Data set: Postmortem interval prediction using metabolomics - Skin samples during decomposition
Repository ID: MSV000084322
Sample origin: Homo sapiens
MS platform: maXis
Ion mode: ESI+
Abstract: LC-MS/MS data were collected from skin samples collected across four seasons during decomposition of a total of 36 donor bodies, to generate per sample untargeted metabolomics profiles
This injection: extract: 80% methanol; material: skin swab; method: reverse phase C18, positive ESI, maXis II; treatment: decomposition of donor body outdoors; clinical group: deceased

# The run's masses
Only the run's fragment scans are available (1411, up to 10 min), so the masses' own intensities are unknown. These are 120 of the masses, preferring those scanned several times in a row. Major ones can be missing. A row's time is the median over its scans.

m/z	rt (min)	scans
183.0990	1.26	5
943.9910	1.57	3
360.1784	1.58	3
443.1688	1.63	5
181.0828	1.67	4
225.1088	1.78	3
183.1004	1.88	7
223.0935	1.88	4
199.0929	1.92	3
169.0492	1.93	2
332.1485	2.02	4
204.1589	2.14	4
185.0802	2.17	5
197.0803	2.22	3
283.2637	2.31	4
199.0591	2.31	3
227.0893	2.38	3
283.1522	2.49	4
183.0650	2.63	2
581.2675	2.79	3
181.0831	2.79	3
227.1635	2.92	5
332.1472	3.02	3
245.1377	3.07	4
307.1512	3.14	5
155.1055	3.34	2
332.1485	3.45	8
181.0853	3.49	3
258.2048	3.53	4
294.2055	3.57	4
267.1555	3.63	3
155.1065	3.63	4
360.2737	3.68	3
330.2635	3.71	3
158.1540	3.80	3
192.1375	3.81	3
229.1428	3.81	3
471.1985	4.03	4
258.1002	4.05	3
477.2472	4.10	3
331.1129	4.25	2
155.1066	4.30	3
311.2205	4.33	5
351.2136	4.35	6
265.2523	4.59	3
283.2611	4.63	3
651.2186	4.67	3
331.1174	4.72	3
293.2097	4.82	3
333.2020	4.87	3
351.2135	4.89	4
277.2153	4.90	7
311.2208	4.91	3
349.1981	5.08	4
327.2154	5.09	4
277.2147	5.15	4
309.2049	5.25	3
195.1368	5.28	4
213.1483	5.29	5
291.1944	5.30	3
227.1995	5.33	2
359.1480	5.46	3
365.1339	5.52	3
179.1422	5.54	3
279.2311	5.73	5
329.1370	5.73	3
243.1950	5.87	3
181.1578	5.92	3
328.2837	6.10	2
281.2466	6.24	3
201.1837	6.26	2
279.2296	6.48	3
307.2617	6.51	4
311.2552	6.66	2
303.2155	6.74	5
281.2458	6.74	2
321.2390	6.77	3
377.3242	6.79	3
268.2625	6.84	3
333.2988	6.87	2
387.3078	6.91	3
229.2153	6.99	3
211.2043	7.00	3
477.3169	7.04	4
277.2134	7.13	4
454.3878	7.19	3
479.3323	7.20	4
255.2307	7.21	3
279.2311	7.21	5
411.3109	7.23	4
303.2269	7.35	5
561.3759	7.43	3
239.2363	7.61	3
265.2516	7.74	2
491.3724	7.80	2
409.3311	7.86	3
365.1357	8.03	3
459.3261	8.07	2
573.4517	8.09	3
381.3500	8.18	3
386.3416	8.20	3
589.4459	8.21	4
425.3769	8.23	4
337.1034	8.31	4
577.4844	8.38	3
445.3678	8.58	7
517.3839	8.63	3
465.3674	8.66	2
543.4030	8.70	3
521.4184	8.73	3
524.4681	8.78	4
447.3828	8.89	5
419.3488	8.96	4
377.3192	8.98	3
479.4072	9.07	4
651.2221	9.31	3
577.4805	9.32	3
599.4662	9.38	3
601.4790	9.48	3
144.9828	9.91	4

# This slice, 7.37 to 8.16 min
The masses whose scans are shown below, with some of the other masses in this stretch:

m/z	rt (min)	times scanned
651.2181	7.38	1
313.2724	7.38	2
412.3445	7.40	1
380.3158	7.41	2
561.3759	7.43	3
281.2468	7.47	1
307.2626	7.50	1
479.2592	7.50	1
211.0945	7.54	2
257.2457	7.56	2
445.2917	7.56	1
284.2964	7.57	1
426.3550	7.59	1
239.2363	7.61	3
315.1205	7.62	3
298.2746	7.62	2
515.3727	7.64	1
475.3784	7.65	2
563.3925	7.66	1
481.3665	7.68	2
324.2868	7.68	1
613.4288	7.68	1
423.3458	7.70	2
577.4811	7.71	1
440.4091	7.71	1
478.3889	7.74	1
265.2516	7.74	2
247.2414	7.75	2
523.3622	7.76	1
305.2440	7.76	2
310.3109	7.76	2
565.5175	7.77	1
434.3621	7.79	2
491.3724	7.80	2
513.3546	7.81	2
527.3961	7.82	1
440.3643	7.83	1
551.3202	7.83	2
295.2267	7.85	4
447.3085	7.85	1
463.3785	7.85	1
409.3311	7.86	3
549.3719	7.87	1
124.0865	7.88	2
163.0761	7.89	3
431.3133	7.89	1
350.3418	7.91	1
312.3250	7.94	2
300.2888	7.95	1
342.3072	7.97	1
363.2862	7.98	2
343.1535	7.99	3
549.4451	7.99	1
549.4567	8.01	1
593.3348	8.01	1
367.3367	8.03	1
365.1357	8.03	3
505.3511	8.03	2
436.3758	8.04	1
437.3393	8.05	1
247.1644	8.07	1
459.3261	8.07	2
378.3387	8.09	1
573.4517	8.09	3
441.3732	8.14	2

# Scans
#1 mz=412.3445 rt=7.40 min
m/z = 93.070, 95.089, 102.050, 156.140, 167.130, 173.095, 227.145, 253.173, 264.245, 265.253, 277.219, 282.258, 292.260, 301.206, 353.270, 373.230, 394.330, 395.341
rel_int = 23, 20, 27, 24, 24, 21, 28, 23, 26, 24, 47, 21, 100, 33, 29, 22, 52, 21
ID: Precursor loses C3H9N to 353.270. No confident formula. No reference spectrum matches.

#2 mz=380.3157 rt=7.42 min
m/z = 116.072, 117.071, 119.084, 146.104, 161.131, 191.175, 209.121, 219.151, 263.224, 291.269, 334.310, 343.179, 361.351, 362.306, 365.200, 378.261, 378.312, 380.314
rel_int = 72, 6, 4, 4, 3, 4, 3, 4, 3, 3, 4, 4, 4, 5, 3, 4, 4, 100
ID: Likely formula C23H41NO3 ([M+H]+, ion C23H42NO3+). Likely class: Carboxylic acids and derivatives.
Fragment ions:
m/z 380.314 precursor
m/z 362.306 C23H40NO2+ (loss of H2O)
m/z 334.310 C22H40NO+ (loss of CH2O2)
m/z 291.269 C20H35O+ (loss of C3H7NO2)
m/z 161.131 C12H17+
m/z 119.084 C9H11+
m/z 117.071 C9H9+
m/z 116.072 C5H10NO2+

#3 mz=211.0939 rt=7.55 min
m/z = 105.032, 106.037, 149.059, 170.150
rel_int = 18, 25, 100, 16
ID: [M+H]+ of C11H14O4; best candidate, uncertain: 2-(2-Hydroxyethoxy)ethyl benzoate, O=C(OCCOCCO)c1ccccc1. A better scan would help confirm this.
Fragment ions:
m/z 149.059 C9H9O2+ (loss of C2H6O2)
m/z 105.032 C7H5O+ (loss of C4H10O3)
Possible structures for C11H14O4 [M+H]+ (probability):
2-(2-Hydroxyethoxy)ethyl benzoate, O=C(OCCOCCO)c1ccccc1 56%
none of these 44%

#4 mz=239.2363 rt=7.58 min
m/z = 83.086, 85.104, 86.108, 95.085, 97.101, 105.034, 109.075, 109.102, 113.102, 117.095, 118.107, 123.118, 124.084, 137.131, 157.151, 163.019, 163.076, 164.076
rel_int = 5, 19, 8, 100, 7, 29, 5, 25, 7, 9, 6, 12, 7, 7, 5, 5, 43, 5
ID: The ion is C16H31O+. A better scan would help confirm this.
Fragment ions:
m/z 137.131 C10H17+ (loss of C6H14O)
m/z 123.118 C9H15+ (loss of C7H16O)
m/z 109.102 C8H13+ (loss of C8H18O)
m/z 97.101 C7H13+ (loss of C9H18O)
m/z 95.085 C7H11+ (loss of C9H20O)
m/z 83.086 C6H11+ (loss of C10H20O)

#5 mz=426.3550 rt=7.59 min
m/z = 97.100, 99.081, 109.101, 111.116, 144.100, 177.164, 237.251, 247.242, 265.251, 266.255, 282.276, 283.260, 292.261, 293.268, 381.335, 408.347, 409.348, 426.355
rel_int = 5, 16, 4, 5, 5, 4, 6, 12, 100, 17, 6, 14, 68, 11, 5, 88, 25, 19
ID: The ion is C25H48NO4+. Likely class: Fatty Acyls.
Fragment ions:
m/z 426.355 precursor
m/z 408.347 C25H46NO3+ (loss of H2O)
m/z 381.335 C24H45O3+ (loss of CH3NO)
m/z 292.261 C19H34NO+ (loss of C6H14O3)
m/z 282.276 C18H36NO+ (loss of C7H12O3)
m/z 265.251 C18H33O+ (loss of C7H15NO3)
m/z 247.242 C18H31+ (loss of C7H17NO4)
m/z 177.164 C13H21+
m/z 144.100 C7H14NO2+
m/z 111.116 C8H15+
m/z 109.101 C8H13+
m/z 99.081 C6H11O+
m/z 97.100 C7H13+

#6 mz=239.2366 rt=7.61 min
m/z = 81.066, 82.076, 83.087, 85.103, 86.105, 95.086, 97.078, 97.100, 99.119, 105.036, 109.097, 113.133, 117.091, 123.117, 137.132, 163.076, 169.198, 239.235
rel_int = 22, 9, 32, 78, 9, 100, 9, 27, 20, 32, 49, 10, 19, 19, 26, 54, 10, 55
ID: Likely formula C16H32O2 ([M+H-H2O]+, ion C16H31O+). A better scan would help confirm this.
Fragment ions:
m/z 239.235 precursor
m/z 137.132 C10H17+ (loss of C6H14O)
m/z 123.117 C9H15+ (loss of C7H16O)
m/z 113.133 C8H17+ (loss of C8H14O)
m/z 97.100 C7H13+ (loss of C9H18O)
m/z 95.086 C7H11+ (loss of C9H20O)
m/z 85.103 C6H13+ (loss of C10H18O)
m/z 83.087 C6H11+ (loss of C10H20O)
Possible structures for C16H32O2 [M+H-H2O]+ (probability):
Palmitic acid, CCCCCCCCCCCCCCCC(=O)O 26%
2,3-dimethyltetradecanoic acid, CCCCCCCCCCCC(C)C(C)C(=O)O 6%
3,5-dimethyl-tetradecanoic acid, CCCCCCCCCC(C)CC(C)CC(=O)O 3%
none of these 65%

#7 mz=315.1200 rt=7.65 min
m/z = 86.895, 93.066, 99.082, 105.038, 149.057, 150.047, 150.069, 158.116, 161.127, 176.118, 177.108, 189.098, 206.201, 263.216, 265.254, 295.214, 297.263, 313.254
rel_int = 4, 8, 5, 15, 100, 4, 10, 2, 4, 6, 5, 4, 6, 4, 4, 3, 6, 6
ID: The ion is C18H19O5+. A better scan would help confirm this. Much of the strong signal is not assigned to this ion.

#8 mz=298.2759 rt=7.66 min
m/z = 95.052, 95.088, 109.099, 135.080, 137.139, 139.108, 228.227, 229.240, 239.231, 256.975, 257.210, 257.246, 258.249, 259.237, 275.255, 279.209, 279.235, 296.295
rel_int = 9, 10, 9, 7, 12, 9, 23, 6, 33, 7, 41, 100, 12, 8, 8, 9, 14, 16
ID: The ion is C18H36NO2+. A better scan would help confirm this.

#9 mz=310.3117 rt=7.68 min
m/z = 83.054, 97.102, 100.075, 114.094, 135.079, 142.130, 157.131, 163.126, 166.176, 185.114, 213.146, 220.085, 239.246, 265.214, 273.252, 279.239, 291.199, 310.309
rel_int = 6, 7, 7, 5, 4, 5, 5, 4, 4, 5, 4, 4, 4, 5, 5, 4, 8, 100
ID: Best ion formula, uncertain: C20H40NO+. A better scan would help confirm this.

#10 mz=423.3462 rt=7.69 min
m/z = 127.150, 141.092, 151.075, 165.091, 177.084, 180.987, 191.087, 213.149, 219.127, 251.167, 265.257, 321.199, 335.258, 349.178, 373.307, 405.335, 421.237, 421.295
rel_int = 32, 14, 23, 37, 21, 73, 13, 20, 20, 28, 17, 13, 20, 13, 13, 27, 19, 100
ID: Precursor loses H2O to 405.335. No confident formula. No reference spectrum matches.

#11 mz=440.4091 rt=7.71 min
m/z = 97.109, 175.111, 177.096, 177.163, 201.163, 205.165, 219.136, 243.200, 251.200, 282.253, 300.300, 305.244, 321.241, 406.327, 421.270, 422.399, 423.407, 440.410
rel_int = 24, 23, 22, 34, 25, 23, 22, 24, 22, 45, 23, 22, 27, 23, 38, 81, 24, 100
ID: Best ion formula, uncertain: C27H54NO3+.

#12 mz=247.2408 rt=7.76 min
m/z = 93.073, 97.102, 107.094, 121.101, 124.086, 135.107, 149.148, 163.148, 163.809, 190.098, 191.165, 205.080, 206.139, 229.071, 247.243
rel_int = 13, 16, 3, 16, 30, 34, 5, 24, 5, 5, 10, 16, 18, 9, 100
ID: Best ion formula, uncertain: C18H31+. A better scan would help confirm this.

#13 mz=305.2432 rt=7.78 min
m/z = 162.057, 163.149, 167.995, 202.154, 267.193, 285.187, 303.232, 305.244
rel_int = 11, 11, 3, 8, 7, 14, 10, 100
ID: The ion is C18H34NaO2+. This ion alone may not settle the call.

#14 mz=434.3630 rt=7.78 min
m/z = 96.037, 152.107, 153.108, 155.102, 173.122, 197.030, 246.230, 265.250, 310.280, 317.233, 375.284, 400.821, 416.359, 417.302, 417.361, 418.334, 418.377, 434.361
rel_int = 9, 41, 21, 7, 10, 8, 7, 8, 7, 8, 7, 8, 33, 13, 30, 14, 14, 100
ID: Best ion formula, uncertain: C27H48NO3+.

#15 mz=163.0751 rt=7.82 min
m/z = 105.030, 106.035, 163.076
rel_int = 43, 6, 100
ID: Best ion formula, uncertain: C10H11O2+. A better scan would help confirm this.

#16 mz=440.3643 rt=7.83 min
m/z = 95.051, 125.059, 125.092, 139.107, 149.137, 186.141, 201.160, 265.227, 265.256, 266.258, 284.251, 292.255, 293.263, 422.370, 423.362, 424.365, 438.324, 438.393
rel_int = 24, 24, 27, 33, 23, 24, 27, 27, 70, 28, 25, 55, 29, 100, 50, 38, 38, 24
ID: No confident formula. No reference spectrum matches.

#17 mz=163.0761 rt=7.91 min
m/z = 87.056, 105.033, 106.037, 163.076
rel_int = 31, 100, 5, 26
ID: Likely formula C10H10O2 ([M+H]+, ion C10H11O2+). A better scan would help confirm this.
Fragment ions:
m/z 163.076 precursor
m/z 105.033 C7H5O+ (loss of C3H6O)
Possible structures for C10H10O2 [M+H]+ (probability):
Benzoylacetone, CC(=O)CC(=O)c1ccccc1 31%
Allyl benzoate, C=CCOC(=O)c1ccccc1 8%
none of these 61%

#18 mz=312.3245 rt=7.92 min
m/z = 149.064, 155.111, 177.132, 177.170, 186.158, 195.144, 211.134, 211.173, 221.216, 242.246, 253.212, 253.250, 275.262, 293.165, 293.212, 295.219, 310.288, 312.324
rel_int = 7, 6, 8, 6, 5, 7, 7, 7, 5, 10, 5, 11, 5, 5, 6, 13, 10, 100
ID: The ion is C20H42NO+. A better scan would help confirm this.

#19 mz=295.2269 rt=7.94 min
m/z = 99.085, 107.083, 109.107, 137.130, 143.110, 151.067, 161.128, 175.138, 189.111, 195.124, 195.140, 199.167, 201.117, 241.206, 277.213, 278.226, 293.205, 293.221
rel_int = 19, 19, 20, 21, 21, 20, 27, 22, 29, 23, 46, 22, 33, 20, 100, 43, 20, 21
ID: Ranked ion formulas (unconfirmed): C18H31O3+ 0.47. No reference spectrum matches.

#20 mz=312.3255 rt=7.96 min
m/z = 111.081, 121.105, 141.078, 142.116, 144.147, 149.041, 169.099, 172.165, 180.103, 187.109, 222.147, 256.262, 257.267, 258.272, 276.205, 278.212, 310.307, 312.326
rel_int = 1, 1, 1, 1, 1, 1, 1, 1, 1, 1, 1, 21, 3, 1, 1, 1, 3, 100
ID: Likely formula C20H41NO ([M+H]+, ion C20H42NO+). A better scan would help confirm this.
Fragment ions:
m/z 312.326 precursor
m/z 256.262 C16H34NO+ (loss of C4H8)

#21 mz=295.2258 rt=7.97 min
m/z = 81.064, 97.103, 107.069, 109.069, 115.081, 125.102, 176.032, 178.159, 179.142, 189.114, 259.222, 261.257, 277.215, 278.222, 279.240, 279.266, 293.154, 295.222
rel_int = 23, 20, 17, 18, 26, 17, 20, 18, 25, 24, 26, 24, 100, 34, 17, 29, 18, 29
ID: Best ion formula, uncertain: C18H31O3+. Much of the strong signal is not assigned to this ion.

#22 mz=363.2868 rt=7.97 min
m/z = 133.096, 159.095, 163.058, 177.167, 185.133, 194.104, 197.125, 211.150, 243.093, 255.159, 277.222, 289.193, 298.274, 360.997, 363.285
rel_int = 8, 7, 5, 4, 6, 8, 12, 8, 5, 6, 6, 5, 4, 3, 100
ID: Best ion formula, uncertain: C21H40NaO3+. This ion alone may not settle the call.

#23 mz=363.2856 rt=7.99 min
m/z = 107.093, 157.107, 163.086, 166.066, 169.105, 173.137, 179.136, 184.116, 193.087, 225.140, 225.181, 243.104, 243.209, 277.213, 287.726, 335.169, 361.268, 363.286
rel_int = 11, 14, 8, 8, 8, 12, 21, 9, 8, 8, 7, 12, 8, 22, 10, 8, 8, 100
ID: Best ion formula, uncertain: C21H40NaO3+. This ion alone may not settle the call.

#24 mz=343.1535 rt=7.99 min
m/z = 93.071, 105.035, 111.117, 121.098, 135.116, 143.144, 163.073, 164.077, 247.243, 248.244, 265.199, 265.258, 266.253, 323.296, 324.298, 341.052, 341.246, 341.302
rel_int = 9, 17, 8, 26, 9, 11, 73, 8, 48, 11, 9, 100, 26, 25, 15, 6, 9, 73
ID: Best ion formula, uncertain: C20H23O5+. A better scan would help confirm this. Much of the strong signal is not assigned to this ion.

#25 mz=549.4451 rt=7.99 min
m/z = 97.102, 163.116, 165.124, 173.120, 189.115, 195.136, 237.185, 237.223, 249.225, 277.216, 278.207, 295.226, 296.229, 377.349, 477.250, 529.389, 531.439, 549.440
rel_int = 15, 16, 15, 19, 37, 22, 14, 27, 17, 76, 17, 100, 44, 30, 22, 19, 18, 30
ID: Precursor loses H2O to 531.439. Fragments with one fitting formula: 97.102 C7H13+. No confident formula. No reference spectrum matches.

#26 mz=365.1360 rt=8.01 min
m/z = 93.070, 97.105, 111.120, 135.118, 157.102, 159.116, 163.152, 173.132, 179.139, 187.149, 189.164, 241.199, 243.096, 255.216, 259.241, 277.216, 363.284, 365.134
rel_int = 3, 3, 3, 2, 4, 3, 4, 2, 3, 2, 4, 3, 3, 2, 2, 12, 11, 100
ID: Fragments with one fitting formula: 135.118 C10H15+. No confident formula. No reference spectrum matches.

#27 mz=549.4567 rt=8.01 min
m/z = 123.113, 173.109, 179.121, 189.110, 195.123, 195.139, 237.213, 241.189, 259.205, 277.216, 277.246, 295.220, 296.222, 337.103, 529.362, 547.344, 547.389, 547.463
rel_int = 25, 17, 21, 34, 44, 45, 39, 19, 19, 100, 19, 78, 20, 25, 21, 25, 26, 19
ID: No confident formula. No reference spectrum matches.

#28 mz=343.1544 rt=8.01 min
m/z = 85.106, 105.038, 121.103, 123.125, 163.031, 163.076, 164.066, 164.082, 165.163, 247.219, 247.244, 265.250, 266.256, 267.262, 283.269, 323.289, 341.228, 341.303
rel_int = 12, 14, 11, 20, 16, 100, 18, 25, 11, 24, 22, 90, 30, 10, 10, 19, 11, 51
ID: The ion is C20H23O5+. A better scan would help confirm this. Much of the strong signal is not assigned to this ion.

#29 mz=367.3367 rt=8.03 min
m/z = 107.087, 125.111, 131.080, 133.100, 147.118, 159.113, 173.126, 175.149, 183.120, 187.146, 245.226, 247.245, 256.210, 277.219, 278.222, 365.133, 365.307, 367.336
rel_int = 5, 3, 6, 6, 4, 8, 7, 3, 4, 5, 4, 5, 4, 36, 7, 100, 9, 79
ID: Best ion formula, uncertain: C27H43+. A better scan would help confirm this.

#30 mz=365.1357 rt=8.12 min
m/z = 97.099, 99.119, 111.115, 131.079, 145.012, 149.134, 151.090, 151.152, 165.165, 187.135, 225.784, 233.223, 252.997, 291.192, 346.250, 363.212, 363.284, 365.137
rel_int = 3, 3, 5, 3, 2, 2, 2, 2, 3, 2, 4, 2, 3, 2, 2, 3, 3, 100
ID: The ion is C20H22NaO5+. This ion alone may not settle the call.

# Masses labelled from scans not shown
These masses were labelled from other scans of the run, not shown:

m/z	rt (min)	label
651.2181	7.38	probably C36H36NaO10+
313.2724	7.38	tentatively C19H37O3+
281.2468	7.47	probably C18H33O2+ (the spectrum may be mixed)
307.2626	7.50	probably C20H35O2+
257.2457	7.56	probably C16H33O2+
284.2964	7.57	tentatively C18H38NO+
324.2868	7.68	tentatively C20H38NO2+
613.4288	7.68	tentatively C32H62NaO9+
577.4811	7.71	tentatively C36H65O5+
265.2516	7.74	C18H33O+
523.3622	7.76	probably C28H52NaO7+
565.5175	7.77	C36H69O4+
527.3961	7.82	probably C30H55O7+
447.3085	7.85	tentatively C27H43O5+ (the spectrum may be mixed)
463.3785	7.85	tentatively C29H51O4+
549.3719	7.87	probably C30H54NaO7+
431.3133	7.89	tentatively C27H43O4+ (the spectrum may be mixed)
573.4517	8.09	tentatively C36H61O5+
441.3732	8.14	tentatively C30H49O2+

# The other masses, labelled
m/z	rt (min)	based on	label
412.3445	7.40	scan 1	not assigned
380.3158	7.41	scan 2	probably C23H41NO3 [M+H]+
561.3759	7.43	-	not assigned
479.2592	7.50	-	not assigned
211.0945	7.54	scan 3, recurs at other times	tentatively 2-(2-Hydroxyethoxy)ethyl benzoate, C11H14O4 [M+H]+, usually a lab contaminant (perhaps background, or a peak's tail)
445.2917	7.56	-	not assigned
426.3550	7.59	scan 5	C25H48NO4+
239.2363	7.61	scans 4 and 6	probably C16H32O2 [M+H-H2O]+
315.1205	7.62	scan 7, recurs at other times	probably C18H19O5+ (the spectrum may be mixed) (perhaps background, or a peak's tail)
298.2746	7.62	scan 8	probably C18H36NO2+
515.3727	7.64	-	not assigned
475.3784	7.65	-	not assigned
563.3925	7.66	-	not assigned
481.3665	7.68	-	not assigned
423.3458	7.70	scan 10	not assigned
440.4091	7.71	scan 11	tentatively C27H54NO3+
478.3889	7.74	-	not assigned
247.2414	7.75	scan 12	tentatively C18H31+
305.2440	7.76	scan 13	probably C18H34NaO2+
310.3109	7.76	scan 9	tentatively C20H40NO+
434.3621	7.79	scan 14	tentatively C27H48NO3+
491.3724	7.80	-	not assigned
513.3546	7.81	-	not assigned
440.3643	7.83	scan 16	not assigned
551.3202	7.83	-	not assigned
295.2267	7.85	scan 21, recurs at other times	tentatively C18H31O3+ (the spectrum may be mixed) (perhaps background, or a peak's tail)
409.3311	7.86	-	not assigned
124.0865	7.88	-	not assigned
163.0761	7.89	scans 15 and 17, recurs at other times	probably C10H10O2 [M+H]+ (perhaps background, or a peak's tail)
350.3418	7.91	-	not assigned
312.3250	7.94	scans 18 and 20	probably C20H41NO [M+H]+
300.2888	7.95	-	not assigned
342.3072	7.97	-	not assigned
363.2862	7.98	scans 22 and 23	tentatively C21H40NaO3+
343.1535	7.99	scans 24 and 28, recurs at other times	tentatively C20H23O5+ (the spectrum may be mixed) (perhaps background, or a peak's tail)
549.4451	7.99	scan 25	not assigned
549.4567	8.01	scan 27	not assigned
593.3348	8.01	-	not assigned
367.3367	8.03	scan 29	tentatively C27H43+
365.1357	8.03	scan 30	probably C20H22NaO5+
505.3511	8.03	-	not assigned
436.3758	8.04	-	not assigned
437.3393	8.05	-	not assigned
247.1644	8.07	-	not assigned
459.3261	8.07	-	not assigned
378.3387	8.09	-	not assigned